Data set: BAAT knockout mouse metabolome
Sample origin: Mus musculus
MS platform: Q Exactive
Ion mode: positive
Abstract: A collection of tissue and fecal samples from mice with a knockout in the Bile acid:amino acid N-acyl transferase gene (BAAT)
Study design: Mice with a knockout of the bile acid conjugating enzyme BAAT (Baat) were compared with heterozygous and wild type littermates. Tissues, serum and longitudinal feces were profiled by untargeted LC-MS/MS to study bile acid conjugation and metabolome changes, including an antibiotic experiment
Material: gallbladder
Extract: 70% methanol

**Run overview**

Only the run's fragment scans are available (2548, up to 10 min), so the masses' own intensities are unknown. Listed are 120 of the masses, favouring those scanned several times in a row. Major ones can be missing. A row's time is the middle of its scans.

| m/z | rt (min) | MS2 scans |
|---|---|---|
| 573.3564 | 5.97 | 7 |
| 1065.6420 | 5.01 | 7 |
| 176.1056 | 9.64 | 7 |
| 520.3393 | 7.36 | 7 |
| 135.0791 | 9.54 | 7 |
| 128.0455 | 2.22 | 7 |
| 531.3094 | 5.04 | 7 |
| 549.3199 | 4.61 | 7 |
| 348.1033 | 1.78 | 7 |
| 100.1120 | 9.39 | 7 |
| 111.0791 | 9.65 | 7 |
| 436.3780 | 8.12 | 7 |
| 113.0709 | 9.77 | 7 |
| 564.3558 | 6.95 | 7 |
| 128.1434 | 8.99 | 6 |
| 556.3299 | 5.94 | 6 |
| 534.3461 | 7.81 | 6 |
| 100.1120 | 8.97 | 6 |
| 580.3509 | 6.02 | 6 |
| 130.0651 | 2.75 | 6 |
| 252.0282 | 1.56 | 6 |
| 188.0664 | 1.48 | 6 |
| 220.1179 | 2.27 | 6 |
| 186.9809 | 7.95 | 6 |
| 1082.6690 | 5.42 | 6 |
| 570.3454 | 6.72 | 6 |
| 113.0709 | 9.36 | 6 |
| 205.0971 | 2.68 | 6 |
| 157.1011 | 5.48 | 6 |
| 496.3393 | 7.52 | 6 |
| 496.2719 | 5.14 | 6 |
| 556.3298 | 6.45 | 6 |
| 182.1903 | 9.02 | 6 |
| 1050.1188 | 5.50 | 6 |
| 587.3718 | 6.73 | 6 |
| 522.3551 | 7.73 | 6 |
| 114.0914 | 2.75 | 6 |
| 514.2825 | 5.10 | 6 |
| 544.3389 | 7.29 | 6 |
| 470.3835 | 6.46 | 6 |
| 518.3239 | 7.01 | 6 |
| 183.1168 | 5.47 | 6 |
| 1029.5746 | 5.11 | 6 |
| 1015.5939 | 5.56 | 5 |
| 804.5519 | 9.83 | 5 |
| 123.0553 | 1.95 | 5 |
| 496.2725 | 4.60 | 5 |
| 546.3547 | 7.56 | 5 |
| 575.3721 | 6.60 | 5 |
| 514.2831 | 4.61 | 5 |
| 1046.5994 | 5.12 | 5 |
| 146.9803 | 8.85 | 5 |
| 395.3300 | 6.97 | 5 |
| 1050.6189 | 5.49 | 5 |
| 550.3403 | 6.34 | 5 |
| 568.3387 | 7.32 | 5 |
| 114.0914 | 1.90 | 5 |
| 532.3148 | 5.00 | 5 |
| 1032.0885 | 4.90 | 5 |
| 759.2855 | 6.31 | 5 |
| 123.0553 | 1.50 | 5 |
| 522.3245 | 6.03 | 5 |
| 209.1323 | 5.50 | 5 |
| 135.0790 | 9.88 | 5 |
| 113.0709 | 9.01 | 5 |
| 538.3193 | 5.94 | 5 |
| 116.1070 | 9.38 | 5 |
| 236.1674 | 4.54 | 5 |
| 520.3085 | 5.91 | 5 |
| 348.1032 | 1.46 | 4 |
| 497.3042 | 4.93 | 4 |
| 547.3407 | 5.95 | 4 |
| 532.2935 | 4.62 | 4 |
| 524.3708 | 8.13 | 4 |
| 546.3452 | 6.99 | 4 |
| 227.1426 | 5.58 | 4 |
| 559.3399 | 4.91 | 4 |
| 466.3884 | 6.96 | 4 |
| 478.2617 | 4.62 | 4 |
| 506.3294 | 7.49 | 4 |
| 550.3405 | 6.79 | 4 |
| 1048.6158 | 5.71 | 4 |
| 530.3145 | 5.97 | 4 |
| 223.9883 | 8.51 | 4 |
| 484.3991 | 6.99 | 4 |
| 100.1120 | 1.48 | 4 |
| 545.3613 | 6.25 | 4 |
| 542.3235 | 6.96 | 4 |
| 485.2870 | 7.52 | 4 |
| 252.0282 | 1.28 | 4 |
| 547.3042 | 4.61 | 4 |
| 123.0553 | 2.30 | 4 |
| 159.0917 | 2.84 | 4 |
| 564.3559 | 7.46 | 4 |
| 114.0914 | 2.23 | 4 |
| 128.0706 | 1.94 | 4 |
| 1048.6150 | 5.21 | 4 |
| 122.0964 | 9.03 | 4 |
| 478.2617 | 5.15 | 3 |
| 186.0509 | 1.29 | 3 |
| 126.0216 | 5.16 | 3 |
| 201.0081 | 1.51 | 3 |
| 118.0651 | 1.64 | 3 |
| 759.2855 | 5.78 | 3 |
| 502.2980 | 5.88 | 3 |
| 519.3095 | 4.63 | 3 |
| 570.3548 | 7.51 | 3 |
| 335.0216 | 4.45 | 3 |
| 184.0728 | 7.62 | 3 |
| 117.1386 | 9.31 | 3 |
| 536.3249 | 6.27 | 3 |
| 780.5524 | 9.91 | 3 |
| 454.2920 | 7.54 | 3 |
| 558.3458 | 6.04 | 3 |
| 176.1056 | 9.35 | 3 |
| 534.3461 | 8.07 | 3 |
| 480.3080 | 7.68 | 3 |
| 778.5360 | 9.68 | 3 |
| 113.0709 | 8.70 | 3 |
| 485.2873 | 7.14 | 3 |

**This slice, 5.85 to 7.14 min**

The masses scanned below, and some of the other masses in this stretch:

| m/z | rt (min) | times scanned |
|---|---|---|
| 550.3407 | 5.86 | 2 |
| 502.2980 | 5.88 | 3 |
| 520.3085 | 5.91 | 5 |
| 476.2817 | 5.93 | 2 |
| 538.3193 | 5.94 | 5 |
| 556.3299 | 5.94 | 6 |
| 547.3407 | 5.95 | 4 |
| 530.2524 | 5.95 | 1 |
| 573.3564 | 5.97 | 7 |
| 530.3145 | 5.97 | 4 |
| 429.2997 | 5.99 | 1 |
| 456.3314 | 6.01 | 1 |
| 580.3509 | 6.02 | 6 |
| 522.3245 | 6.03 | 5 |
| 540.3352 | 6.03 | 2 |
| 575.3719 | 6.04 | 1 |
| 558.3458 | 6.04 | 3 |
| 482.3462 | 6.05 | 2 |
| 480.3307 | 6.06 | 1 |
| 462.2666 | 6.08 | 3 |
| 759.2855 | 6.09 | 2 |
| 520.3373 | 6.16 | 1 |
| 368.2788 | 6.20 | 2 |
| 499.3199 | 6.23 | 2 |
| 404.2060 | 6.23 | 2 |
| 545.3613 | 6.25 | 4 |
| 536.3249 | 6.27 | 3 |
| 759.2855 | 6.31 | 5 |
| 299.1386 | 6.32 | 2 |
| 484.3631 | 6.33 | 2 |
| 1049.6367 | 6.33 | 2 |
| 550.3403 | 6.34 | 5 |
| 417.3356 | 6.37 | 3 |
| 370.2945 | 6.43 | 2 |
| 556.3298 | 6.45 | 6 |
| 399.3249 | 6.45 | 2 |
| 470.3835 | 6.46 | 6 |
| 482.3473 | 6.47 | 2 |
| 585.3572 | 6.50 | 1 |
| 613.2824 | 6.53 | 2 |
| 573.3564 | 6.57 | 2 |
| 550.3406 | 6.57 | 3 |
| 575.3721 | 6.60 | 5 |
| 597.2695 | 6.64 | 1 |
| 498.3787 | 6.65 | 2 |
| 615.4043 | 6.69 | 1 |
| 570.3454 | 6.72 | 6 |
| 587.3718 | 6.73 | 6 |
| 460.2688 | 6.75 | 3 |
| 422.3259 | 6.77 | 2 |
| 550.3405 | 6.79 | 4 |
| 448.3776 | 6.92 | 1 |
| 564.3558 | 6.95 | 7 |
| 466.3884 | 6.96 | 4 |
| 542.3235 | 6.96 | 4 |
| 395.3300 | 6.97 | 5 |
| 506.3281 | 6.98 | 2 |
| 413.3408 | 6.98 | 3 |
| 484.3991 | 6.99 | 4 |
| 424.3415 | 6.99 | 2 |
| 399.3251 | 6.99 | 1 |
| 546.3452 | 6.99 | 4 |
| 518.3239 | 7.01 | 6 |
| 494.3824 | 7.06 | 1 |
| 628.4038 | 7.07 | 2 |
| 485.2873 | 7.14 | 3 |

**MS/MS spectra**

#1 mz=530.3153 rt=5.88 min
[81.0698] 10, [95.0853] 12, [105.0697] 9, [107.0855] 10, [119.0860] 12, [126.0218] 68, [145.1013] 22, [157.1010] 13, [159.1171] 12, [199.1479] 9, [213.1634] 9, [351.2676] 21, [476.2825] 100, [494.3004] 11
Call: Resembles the [M+H]+ spectrum of a known compound (CC(CCCNCCS(=O)(=O)O)C1CCC2C3C(O)CC4CC(O)CCC4(C)C3CC(O)C12C, m/z 502.3197); the precursor differs by +CO. Ion C27H48NO7S+, neutral C27H47NO7S. The link is tentative.
Peaks:
  81.0698 C6H9+
  95.0853 C7H11+
  105.0697 C8H9+
  107.0855 C8H11+
  119.0860 C9H11+
  126.0218 C2H8NO3S+
  145.1013 C11H13+
  157.1010 C12H13+
  159.1171 C12H15+
  199.1479 C15H19+
  213.1634 C16H21+
  351.2676 C25H35O+
  476.2825 C27H42NO4S+

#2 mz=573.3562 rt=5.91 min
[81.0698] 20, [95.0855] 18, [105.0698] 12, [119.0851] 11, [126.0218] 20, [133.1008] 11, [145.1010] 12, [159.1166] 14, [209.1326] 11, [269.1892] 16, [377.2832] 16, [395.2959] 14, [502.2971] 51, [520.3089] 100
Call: Ion formula C29H53N2O7S+; adduct and structure open. Likely class: Steroids and steroid derivatives.
Peaks:
  81.0698 C6H9+
  95.0855 C7H11+
  105.0698 C8H9+
  119.0851 C9H11+
  126.0218 C2H8NO3S+
  133.1008 C10H13+
  145.1010 C11H13+
  159.1166 C12H15+
  269.1892 C19H25O+
  395.2959 C24H43O2S+
  502.2971 C29H44NO4S+
  520.3089 C29H46NO5S+

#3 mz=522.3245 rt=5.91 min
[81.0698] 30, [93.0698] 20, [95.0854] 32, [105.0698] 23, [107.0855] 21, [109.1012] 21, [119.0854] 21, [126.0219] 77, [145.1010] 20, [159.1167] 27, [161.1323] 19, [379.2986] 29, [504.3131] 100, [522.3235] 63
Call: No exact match. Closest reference: (((3a,4b,7a)-3,4,7-trihydroxy-24-oxocholan-24-yl)amino)ethanesulfonic acid, CC(CCC(=O)NCCS(=O)(=O)O)C1CCC2C3C(O)CC4C(O)C(O)CCC4(C)C3CCC12C ([M+H-2H2O]+ 480.2778), shifted by +42.0470 (+C3H6). Ion formula C29H48NO5S+. The scaffold is a hypothesis.
Peaks:
  81.0698 C6H9+
  93.0698 C7H9+
  95.0854 C7H11+
  105.0698 C8H9+
  107.0855 C8H11+
  109.1012 C8H13+
  119.0854 C9H11+
  126.0219 C2H8NO3S+
  145.1010 C11H13+
  159.1167 C12H15+
  161.1323 C12H17+
  379.2986 C27H39O+
  522.3235 C29H48NO5S+ precursor

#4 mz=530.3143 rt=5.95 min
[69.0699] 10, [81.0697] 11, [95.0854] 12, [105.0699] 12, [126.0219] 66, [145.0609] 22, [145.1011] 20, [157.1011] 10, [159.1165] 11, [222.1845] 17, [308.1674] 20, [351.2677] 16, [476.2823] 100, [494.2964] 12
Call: Likely formula C27H47NO7S ([M+H]+, ion C27H48NO7S+). Likely class: Steroids and steroid derivatives.
Peaks:
  69.0699 C5H9+
  81.0697 C6H9+
  95.0854 C7H11+
  105.0699 C8H9+
  126.0219 C2H8NO3S+
  145.1011 C11H13+
  157.1011 C12H13+
  159.1165 C12H15+
  222.1845 C14H24NO+
  308.1674 C17H26NO2S+
  351.2677 C25H35O+
  476.2823 C27H42NO4S+
Structure candidates for C27H47NO7S [M+H]+, most likely first:
  CC(CCCC(=O)NCCS(=O)(=O)O)C1CCC2C3C(O)CC4CC(O)CCC4(C)C3CC(O)C12C (in silico) (15%)
  CCC12C(O)CC3C(C(O)CC4CC(O)CCC43C)C1CCC2C(C)CCC(=O)NCCS(=O)(=O)O (3%)
  other (82%)

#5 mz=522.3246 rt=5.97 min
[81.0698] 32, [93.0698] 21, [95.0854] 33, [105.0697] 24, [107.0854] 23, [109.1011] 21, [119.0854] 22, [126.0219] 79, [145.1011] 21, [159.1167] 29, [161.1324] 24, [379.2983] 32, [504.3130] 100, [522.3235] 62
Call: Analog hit: (((7a,12b)-7,12-dihydroxy-24-oxocholan-24-yl)amino)ethanesulfonic acid | CC(CCC(=O)NCCS(=O)(=O)O)C1CCC2C3C(O)CC4CCCCC4(C)C3CC(O)C12C | [M+H-2H2O]+ | delta +58.0419 | +C3H6O. Ion formula C29H48NO5S+. The link is tentative.
Peaks:
  81.0698 C6H9+
  93.0698 C7H9+
  95.0854 C7H11+
  105.0697 C8H9+
  107.0854 C8H11+
  109.1011 C8H13+
  119.0854 C9H11+
  126.0219 C2H8NO3S+
  145.1011 C11H13+
  159.1167 C12H15+
  161.1324 C12H17+
  379.2983 C27H39O+
  522.3235 C29H48NO5S+ precursor

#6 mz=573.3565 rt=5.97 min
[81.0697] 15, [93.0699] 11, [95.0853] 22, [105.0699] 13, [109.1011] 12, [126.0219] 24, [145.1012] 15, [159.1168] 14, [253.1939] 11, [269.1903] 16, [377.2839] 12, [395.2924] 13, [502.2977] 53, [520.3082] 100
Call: Likely formula C29H49NO7S ([M+NH4]+, ion C29H53N2O7S+).
Peaks:
  81.0697 C6H9+
  93.0699 C7H9+
  95.0853 C7H11+
  105.0699 C8H9+
  109.1011 C8H13+
  126.0219 C2H8NO3S+
  145.1012 C11H13+
  159.1168 C12H15+
  253.1939 C19H25+
  269.1903 C19H25O+
  502.2977 C29H44NO4S+
  520.3082 C29H46NO5S+

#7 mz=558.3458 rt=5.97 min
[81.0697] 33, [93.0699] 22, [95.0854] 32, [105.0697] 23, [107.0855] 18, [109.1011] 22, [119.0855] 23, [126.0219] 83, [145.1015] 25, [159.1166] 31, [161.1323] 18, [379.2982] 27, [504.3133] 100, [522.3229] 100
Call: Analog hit: Taurodeoxycholic acid | CC(CCC(=O)NCCS(=O)(=O)O)C1CCC2C3CCC4CC(O)CCC4(C)C3CC(O)C12C | [M+H]+ | delta +58.0419 | +C3H6O. So [M+H]+ of C29H51NO7S. The formula is firmer than the structure.
Peaks:
  81.0697 C6H9+
  93.0699 C7H9+
  95.0854 C7H11+
  105.0697 C8H9+
  107.0855 C8H11+
  109.1011 C8H13+
  119.0855 C9H11+
  126.0219 C2H8NO3S+
  145.1015 C11H13+
  159.1166 C12H15+
  161.1323 C12H17+
  379.2982 C27H39O+
  522.3229 C29H48NO5S+

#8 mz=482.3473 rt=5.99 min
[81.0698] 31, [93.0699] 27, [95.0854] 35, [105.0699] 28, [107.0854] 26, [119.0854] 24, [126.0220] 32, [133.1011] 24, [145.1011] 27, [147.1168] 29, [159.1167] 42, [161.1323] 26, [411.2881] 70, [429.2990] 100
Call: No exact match. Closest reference: a known compound, CCC1C(O)C2C(CC(O)C3(C)C(C(C)CC(C)C(=O)O)CCC23)C2(C)CCC(O)CC12 ([M+NH4]+ 468.3684), shifted by +13.9793 (+O -H2). So [M+NH4]+ of C27H44O6. Suggests CH2 oxidized to a carbonyl. The formula is firmer than the structure.
Peaks:
  81.0698 C6H9+
  93.0699 C7H9+
  95.0854 C7H11+
  105.0699 C8H9+
  107.0854 C8H11+
  119.0854 C9H11+
  133.1011 C10H13+
  145.1011 C11H13+
  147.1168 C11H15+
  159.1167 C12H15+
  161.1323 C12H17+
  411.2881 C27H39O3+
  429.2990 C27H41O4+

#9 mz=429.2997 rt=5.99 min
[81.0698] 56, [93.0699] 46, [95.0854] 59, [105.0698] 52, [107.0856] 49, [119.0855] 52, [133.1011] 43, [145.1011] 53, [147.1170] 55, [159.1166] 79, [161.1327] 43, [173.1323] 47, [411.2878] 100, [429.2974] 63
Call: Comes out with scan 8, and together they fit one molecule, C27H44O6, as [M+NH4]+ there and [M+H-2H2O]+ here. That would make the ion C27H41O4+.
Peaks:
  81.0698 C6H9+
  93.0699 C7H9+
  95.0854 C7H11+
  105.0698 C8H9+
  107.0856 C8H11+
  119.0855 C9H11+
  133.1011 C10H13+
  145.1011 C11H13+
  147.1170 C11H15+
  159.1166 C12H15+
  161.1327 C12H17+
  173.1323 C13H17+
  411.2878 C27H39O3+
  429.2974 C27H41O4+ precursor

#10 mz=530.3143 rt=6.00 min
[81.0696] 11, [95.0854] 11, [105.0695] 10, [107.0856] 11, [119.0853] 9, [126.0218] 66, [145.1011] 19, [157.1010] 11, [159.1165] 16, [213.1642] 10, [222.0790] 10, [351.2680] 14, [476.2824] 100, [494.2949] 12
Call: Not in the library, but it fragments like Taurocholic acid (CC(CCC(=O)NCCS(=O)(=O)O)C1CCC2C3C(O)CC4CC(O)CCC4(C)C3CC(O)C12C) offset by +14.0157 = +CH2. That gives C27H47NO7S ([M+H]+). The formula is firmer than the structure.
Peaks:
  81.0696 C6H9+
  95.0854 C7H11+
  105.0695 C8H9+
  107.0856 C8H11+
  119.0853 C9H11+
  126.0218 C2H8NO3S+
  145.1011 C11H13+
  157.1010 C12H13+
  159.1165 C12H15+
  213.1642 C16H21+
  222.0790 C8H16NO4S+
  351.2680 C25H35O+

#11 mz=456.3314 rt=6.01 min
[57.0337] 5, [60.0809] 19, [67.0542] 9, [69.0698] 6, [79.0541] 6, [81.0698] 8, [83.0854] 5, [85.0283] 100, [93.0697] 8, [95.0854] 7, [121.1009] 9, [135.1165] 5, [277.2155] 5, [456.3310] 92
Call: acylcarnitine; CAR 18:2;O2; C25H45NO6; [M+H]+.
Peaks:
  57.0337 C3H5O+
  60.0809 C3H10N+
  67.0542 C5H7+
  69.0698 C5H9+
  79.0541 C6H7+
  81.0698 C6H9+
  83.0854 C6H11+
  85.0283 C4H5O2+
  93.0697 C7H9+
  95.0854 C7H11+
  121.1009 C9H13+
  135.1165 C10H15+
  277.2155 C18H29O2+
  456.3310 C25H46NO6+ precursor

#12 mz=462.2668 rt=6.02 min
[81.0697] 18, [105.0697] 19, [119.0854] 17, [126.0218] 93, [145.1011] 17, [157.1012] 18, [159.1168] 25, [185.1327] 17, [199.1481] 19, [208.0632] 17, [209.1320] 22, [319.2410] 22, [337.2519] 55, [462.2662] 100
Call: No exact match. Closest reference: Taurocholic acid, CC(CCC(=O)NCCS(=O)(=O)O)C1CCC2C3C(O)CC4CC(O)CCC4(C)C3CC(O)C12C ([M+H-2H2O]+ 480.2778), shifted by -18.0106 (-H2O). That gives C26H40NO4S+.
Peaks:
  81.0697 C6H9+
  105.0697 C8H9+
  119.0854 C9H11+
  126.0218 C2H8NO3S+
  145.1011 C11H13+
  157.1012 C12H13+
  159.1168 C12H15+
  185.1327 C14H17+
  199.1481 C15H19+
  208.0632 C7H14NO4S+
  209.1320 C16H17+
  319.2410 C24H31+
  337.2519 C24H33O+
  462.2662 C26H40NO4S+ precursor

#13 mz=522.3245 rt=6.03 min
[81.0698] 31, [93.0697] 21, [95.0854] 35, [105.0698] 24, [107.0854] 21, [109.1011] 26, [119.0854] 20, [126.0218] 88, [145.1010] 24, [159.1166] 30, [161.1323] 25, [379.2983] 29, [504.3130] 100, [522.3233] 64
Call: Appears at about the same time as scan 7, and the two masses fit one molecule, C29H51NO7S, as [M+H]+ there and [M+H-2H2O]+ here. So this ion is probably C29H48NO5S+.
Peaks:
  81.0698 C6H9+
  93.0697 C7H9+
  95.0854 C7H11+
  105.0698 C8H9+
  107.0854 C8H11+
  109.1011 C8H13+
  119.0854 C9H11+
  126.0218 C2H8NO3S+
  145.1010 C11H13+
  159.1166 C12H15+
  161.1323 C12H17+
  379.2983 C27H39O+
  522.3233 C29H48NO5S+ precursor

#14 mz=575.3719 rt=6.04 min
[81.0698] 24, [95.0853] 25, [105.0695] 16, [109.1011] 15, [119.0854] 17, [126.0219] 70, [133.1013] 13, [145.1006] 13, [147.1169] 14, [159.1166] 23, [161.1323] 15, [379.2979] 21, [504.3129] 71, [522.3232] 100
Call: Elutes with scan 7, and together they fit one molecule, C29H51NO7S, as [M+H]+ there and [M+NH4]+ here. [M+NH4]+ of C29H51NO7S; a weak lead is CC(CCCC(C)C1CCC2C3C(O)CC4CC(O)CCC4(C)C3CC(O)C12C)C(=O)NCCS(=O)(=O)O or something close to it.
Peaks:
  81.0698 C6H9+
  95.0853 C7H11+
  105.0695 C8H9+
  109.1011 C8H13+
  119.0854 C9H11+
  126.0219 C2H8NO3S+
  133.1013 C10H13+
  145.1006 C11H13+
  147.1169 C11H15+
  159.1166 C12H15+
  161.1323 C12H17+
  504.3129 C29H46NO4S+
  522.3232 C29H48NO5S+
Structure candidates for C29H51NO7S [M+NH4]+, most likely first:
  CC(CCCC(C)C1CCC2C3C(O)CC4CC(O)CCC4(C)C3CC(O)C12C)C(=O)NCCS(=O)(=O)O (27%)
  CC(CCCC(C)C1CCC2C3C(O)CC4CC(O)CC(O)C4(C)C3CCC12C)C(=O)NCCS(=O)(=O)O (3%)
  other (70%)

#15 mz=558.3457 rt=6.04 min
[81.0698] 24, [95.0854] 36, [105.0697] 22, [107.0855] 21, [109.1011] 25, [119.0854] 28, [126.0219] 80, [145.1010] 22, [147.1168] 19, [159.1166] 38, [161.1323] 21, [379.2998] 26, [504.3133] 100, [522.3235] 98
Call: Comes out with scan 14, and the two masses fit one molecule, C29H51NO7S, as [M+NH4]+ there and [M+H]+ here. That would make the ion C29H52NO7S+.
Peaks:
  81.0698 C6H9+
  95.0854 C7H11+
  105.0697 C8H9+
  107.0855 C8H11+
  109.1011 C8H13+
  119.0854 C9H11+
  126.0219 C2H8NO3S+
  145.1010 C11H13+
  147.1168 C11H15+
  159.1166 C12H15+
  161.1323 C12H17+
  379.2998 C27H39O+
  522.3235 C29H48NO5S+

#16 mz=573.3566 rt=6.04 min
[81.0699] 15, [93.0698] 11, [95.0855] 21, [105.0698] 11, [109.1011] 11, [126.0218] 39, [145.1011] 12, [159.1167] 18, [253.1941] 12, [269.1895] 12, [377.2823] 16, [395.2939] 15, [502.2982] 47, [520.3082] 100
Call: Likely formula C29H49NO7S ([M+NH4]+, ion C29H53N2O7S+).
Peaks:
  81.0699 C6H9+
  93.0698 C7H9+
  95.0855 C7H11+
  105.0698 C8H9+
  109.1011 C8H13+
  126.0218 C2H8NO3S+
  145.1011 C11H13+
  159.1167 C12H15+
  253.1941 C19H25+
  269.1895 C19H25O+
  502.2982 C29H44NO4S+
  520.3082 C29H46NO5S+

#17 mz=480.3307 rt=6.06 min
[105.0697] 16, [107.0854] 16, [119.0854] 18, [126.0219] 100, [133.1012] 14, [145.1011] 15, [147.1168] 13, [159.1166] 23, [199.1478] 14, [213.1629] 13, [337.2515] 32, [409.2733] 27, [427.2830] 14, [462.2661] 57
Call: Tentative composition C27H46NO6+.
Peaks:
  105.0697 C8H9+
  107.0854 C8H11+
  119.0854 C9H11+
  133.1012 C10H13+
  145.1011 C11H13+
  147.1168 C11H15+
  159.1166 C12H15+
  199.1478 C15H19+
  213.1629 C16H21+
  337.2515 C24H33O+
  409.2733 C27H37O3+
  427.2830 C27H39O4+
Structure candidates for C27H42O6 [M+NH4]+, most likely first:
  CC(CCC(=O)OCC=C=O)C1CCC2C3C(O)CC4CC(O)CCC4(C)C3CC(O)C12C (7%)
  CC(CC(=O)OCC#CCO)C1CCC2C3C(O)CC4CC(O)CCC4(C)C3CC(O)C12C (in silico) (5%)
  C=CC(=O)OC(=O)CCC(C)C1CCC2C3C(O)CC4CC(O)CCC4(C)C3CC(O)C12C (in silico) (5%)
  other (83%)

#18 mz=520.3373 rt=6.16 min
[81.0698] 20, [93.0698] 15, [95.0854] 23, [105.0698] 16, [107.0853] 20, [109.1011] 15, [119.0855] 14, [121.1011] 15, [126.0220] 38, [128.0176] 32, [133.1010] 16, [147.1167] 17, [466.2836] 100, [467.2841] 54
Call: By mass alone: 147.1167 C11H15+, 133.1010 C10H13+, 121.1011 C9H13+, 119.0855 C9H11+, 109.1011 C8H13+, 107.0853 C8H11+, 105.0698 C8H9+, 95.0854 C7H11+, 93.0698 C7H9+, 81.0698 C6H9+.

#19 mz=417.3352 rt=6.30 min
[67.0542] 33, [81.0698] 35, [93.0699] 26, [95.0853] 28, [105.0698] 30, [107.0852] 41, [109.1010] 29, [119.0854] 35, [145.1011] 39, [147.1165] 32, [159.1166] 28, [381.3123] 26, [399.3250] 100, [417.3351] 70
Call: Ion formula C27H45O3+; adduct and structure open. Likely class: Steroids and steroid derivatives.
Peaks:
  67.0542 C5H7+
  81.0698 C6H9+
  93.0699 C7H9+
  95.0853 C7H11+
  105.0698 C8H9+
  107.0852 C8H11+
  109.1010 C8H13+
  119.0854 C9H11+
  145.1011 C11H13+
  147.1165 C11H15+
  159.1166 C12H15+
  399.3250 C27H43O2+
  417.3351 C27H45O3+ precursor

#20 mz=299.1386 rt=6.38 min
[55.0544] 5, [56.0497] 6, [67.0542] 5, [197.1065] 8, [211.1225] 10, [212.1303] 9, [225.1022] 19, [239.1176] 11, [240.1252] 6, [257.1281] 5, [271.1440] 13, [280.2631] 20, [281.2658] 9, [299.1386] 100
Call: Tentative composition C17H19N2O3+.
Peaks:
  55.0544 C4H7+
  56.0497 C3H6N+
  67.0542 C5H7+
  197.1065 C13H13N2+
  211.1225 C14H15N2+
  212.1303 C14H16N2+•
  225.1022 C14H13N2O+
  239.1176 C15H15N2O+
  240.1252 C15H16N2O+•
  257.1281 C15H17N2O2+
  271.1440 C16H19N2O2+
  299.1386 C17H19N2O3+ precursor

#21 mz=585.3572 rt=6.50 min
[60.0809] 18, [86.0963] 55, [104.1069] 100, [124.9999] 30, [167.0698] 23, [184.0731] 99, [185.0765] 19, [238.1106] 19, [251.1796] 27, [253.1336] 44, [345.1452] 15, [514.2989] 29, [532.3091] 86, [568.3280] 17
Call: By mass alone: 104.1069 C5H14NO+, 86.0963 C5H12N+, 60.0809 C3H10N+. Commonly read as 104.1069 (choline), though other structures fit.

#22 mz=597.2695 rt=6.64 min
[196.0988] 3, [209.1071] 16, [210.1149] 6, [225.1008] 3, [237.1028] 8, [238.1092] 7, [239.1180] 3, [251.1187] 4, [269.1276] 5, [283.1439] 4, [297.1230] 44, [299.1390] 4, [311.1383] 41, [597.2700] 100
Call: Likely formula C34H36N4O6 ([M+H]+, ion C34H37N4O6+).
Peaks:
  209.1071 C14H13N2+
  210.1149 C14H14N2+•
  237.1028 C15H13N2O+
  238.1092 C15H14N2O+•
  239.1180 C15H15N2O+
  251.1187 C16H15N2O+
  269.1276 C16H17N2O2+
  283.1439 C17H19N2O2+
  297.1230 C17H17N2O3+
  299.1390 C17H19N2O3+
  311.1383 C18H19N2O3+
  597.2700 C34H37N4O6+ precursor
Structure candidates for C34H36N4O6 [M+H]+, most likely first:
  C=CC1=C(C)C(C=c2[nH]c(=Cc3[nH]c(C=C4NC(=O)C(C)=C4C=C)c(C)c3CCC(=O)O)c(CCC(=O)OC)c2C)=NC1=O (in silico) (4%)
  C=CC1=C(C)C(C=c2[nH]c(=Cc3[nH]c(C=C4NC(=O)C(C)=C4C=C)c(C)c3CCC(=O)OC)c(CCC(=O)O)c2C)=NC1=O (in silico) (4%)
  C=CC1=C(C)C(C=c2[nH]c(=Cc3[nH]c(C=C4NC(=O)C(C)=C4C=C)c(C)c3CCC(=O)OC)c(CC(=O)OC)c2C)=NC1=O (4%)
  other (88%)

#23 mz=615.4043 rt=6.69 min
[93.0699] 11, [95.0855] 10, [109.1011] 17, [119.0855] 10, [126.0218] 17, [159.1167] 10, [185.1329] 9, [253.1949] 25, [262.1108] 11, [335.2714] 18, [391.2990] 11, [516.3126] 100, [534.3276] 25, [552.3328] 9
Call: By mass alone: 159.1167 C12H15+, 119.0855 C9H11+, 109.1011 C8H13+, 95.0855 C7H11+, 93.0699 C7H9+. Candidate ion formulas, none certain: C32H59N2O7S+, score 0.21.

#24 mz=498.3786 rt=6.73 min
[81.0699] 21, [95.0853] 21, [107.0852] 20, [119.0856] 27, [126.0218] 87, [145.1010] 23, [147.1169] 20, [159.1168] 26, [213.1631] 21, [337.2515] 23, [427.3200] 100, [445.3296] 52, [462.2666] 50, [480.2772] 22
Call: Likely formula C28H48O6 ([M+NH4]+, ion C28H52NO6+). Likely class: Steroids and steroid derivatives.
Peaks:
  81.0699 C6H9+
  95.0853 C7H11+
  107.0852 C8H11+
  119.0856 C9H11+
  145.1010 C11H13+
  147.1169 C11H15+
  159.1168 C12H15+
  213.1631 C16H21+
  427.3200 C28H43O3+
  445.3296 C28H45O4+
Structure candidates for C28H48O6 [M+NH4]+, most likely first:
  COC(=O)C(CO)CCCC(C)C1CCC2C3C(O)CC4CC(O)CCC4(C)C3CC(O)C12C (8%)
  CC(C)C(CCC(C)C1CCC2C3C(O)CC4CC(O)C(O)CC4(C)C3CC(O)C12C)C(=O)O (7%)
  CC(CCC(C)(O)C(C)C(=O)O)C1CCC2C3C(O)CC4CC(O)CCC4(C)C3CC(O)C12C (6%)
  other (79%)

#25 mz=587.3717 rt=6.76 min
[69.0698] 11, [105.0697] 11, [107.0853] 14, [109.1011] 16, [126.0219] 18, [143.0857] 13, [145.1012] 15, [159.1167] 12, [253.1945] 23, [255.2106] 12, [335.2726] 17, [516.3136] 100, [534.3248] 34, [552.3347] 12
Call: Level 3: related to the [M+NH4]+ ion of Taurocholic acid, CC(CCC(=O)NCCS(=O)(=O)O)C1CCC2C3C(O)CC4CC(O)CCC4(C)C3CC(O)C12C, with +C4H6 (+54.0470 Da). Ion C30H55N2O7S+, neutral C30H51NO7S. The scaffold is a hypothesis.
Peaks:
  105.0697 C8H9+
  107.0853 C8H11+
  109.1011 C8H13+
  126.0219 C2H8NO3S+
  143.0857 C11H11+
  145.1012 C11H13+
  159.1167 C12H15+
  253.1945 C19H25+
  516.3136 C30H46NO4S+
  534.3248 C30H48NO5S+
  552.3347 C30H50NO6S+

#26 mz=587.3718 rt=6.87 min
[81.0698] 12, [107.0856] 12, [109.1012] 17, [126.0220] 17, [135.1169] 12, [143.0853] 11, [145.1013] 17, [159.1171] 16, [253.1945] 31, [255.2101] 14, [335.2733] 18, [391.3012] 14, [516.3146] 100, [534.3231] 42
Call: Likely formula C30H51NO7S ([M+NH4]+, ion C30H55N2O7S+). Likely class: Steroids and steroid derivatives.
Peaks:
  81.0698 C6H9+
  107.0856 C8H11+
  109.1012 C8H13+
  126.0220 C2H8NO3S+
  135.1169 C10H15+
  143.0853 C11H11+
  145.1013 C11H13+
  159.1171 C12H15+
  253.1945 C19H25+
  255.2101 C19H27+
  335.2733 C17H39N2O2S+
  391.3012 C25H43OS+
  516.3146 C30H46NO4S+
  534.3231 C30H48NO5S+

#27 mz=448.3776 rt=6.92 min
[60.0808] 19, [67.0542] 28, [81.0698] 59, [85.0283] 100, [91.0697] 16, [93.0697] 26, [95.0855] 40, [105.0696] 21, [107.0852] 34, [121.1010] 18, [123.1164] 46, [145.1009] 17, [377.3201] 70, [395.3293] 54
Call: Tentative composition C28H50NO3+.
Peaks:
  67.0542 C5H7+
  81.0698 C6H9+
  85.0283 C4H5O2+
  93.0697 C7H9+
  95.0855 C7H11+
  105.0696 C8H9+
  107.0852 C8H11+
  121.1010 C9H13+
  123.1164 C9H15+
  145.1009 C11H13+
  377.3201 C28H41+
  395.3293 C28H43O+

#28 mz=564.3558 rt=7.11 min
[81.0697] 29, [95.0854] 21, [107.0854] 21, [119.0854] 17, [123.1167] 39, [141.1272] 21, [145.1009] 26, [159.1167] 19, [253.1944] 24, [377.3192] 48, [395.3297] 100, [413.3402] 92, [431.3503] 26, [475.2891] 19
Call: Likely formula C28H50O8S ([M+NH4]+, ion C28H54NO8S+). Likely class: Steroids and steroid derivatives.
Peaks:
  81.0697 C6H9+
  95.0854 C7H11+
  107.0854 C8H11+
  119.0854 C9H11+
  123.1167 C9H15+
  141.1272 C9H17O+
  145.1009 C11H13+
  159.1167 C12H15+
  253.1944 C19H25+
  475.2891 C28H43O4S+
Structure candidates for C28H50O8S [M+NH4]+, most likely first:
  CC(CCC(C)(O)C(C)(C)OS(=O)(=O)O)C1CCC2C3C(O)CC4CC(O)CCC4(C)C3CC(O)C12C (in silico) (13%)
  other (87%)

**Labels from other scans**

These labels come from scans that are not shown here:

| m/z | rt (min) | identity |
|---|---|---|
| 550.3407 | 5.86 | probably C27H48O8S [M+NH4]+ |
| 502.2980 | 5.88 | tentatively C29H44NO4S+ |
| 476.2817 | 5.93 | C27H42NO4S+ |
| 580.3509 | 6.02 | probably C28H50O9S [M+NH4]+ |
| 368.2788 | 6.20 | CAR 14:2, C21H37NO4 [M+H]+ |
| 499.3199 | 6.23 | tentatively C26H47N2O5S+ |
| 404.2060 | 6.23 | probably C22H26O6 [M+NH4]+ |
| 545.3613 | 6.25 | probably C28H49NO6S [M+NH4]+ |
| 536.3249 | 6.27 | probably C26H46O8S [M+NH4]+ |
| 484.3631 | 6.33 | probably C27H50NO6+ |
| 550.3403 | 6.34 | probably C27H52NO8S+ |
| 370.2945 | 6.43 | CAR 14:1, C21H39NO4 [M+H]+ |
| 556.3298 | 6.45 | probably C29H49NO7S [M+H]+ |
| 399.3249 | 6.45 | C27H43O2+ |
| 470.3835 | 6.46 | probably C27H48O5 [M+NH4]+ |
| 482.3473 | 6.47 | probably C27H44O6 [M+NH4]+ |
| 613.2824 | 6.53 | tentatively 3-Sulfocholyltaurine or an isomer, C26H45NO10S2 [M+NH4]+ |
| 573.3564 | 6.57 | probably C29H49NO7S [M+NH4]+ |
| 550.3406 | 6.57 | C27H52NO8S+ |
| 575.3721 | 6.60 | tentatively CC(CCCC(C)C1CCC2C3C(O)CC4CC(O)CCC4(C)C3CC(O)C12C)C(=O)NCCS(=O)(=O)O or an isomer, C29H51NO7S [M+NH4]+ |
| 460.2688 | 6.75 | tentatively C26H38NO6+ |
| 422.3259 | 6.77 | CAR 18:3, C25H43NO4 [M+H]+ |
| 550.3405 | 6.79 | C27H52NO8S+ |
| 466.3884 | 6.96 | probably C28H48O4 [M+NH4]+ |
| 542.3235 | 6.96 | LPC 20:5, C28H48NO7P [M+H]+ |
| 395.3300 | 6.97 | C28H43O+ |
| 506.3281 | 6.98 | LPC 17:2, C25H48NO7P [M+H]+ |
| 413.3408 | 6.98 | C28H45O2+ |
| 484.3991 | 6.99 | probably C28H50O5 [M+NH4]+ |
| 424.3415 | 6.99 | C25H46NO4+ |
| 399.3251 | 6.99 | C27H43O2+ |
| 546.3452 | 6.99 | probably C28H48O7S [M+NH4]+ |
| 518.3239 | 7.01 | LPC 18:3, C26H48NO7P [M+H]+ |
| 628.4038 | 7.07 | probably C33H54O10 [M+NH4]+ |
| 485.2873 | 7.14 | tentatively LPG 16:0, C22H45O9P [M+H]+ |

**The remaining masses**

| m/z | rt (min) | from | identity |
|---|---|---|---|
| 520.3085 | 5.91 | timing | probably [M+H-2H2O]+ of the molecule that gives 573.3564 (C29H49NO7S) |
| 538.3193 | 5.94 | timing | probably [M+H-H2O]+ of the molecule that gives 573.3564 (C29H49NO7S) |
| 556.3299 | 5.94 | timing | probably [M+H]+ of the molecule that gives 573.3564 (C29H49NO7S) |
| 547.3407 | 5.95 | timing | probably [M+NH4]+ of the molecule that gives 530.3145 (C27H47NO7S) |
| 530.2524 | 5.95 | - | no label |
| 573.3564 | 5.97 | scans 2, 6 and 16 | probably C29H49NO7S [M+NH4]+ |
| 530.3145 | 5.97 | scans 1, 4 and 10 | probably C27H47NO7S [M+H]+ |
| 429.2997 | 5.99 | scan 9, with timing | probably [M+H-2H2O]+ of the molecule that gives 482.3462 (C27H44O6) |
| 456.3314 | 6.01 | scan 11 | CAR 18:2;O2, C25H45NO6 [M+H]+ |
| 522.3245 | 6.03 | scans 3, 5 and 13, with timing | probably [M+H-2H2O]+ of the molecule that gives 575.3719 (C29H51NO7S) |
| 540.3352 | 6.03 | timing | probably [M+H-H2O]+ of the molecule that gives 575.3719 (C29H51NO7S) |
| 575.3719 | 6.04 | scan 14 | tentatively CC(CCCC(C)C1CCC2C3C(O)CC4CC(O)CCC4(C)C3CC(O)C12C)C(=O)NCCS(=O)(=O)O or an isomer, C29H51NO7S [M+NH4]+ |
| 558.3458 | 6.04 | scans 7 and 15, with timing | probably [M+H]+ of the molecule that gives 575.3719 (C29H51NO7S) |
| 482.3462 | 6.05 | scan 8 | probably C27H44O6 [M+NH4]+ |
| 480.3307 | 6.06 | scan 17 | tentatively C27H46NO6+ |
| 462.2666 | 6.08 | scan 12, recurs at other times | C26H40NO4S+ (perhaps background, or a peak's tail) |
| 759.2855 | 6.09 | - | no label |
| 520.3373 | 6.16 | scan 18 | no label |
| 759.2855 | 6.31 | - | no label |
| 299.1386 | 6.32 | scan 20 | tentatively C17H19N2O3+ |
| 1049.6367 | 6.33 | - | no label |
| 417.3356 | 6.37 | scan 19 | C27H45O3+ |
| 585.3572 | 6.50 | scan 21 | no label |
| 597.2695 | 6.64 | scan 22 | probably C34H36N4O6 [M+H]+ |
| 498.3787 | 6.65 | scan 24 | probably C28H48O6 [M+NH4]+ |
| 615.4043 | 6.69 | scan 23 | no label |
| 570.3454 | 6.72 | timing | probably [M+H]+ of the molecule that gives 587.3718 (C30H51NO7S) |
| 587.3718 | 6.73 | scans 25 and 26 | probably C30H51NO7S [M+NH4]+ |
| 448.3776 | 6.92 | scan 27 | tentatively C28H50NO3+ |
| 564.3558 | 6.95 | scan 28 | probably C28H50O8S [M+NH4]+ |
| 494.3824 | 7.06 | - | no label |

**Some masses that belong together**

- At 5.97 min, 4 masses probably come from one molecule, C29H49NO7S: 573.3564 [M+NH4]+, 556.3299 [M+H]+, 538.3193 [M+H-H2O]+ and 520.3085 [M+H-2H2O]+.
- At 5.97 min, 2 masses probably come from one molecule, C27H47NO7S: 530.3145 [M+H]+ and 547.3407 [M+NH4]+.
- At 6.04 min, 4 masses probably come from one molecule, tentatively CC(CCCC(C)C1CCC2C3C(O)CC4CC(O)CCC4(C)C3CC(O)C12C)C(=O)NCCS(=O)(=O)O or an isomer (C29H51NO7S): 575.3719 [M+NH4]+, 558.3458 [M+H]+, 540.3352 [M+H-H2O]+ and 522.3245 [M+H-2H2O]+.
- At 6.05 min, 2 masses probably come from one molecule, C27H44O6: 482.3462 [M+NH4]+ and 429.2997 [M+H-2H2O]+.
- At 6.73 min, 2 masses probably come from one molecule, C30H51NO7S: 587.3718 [M+NH4]+ and 570.3454 [M+H]+.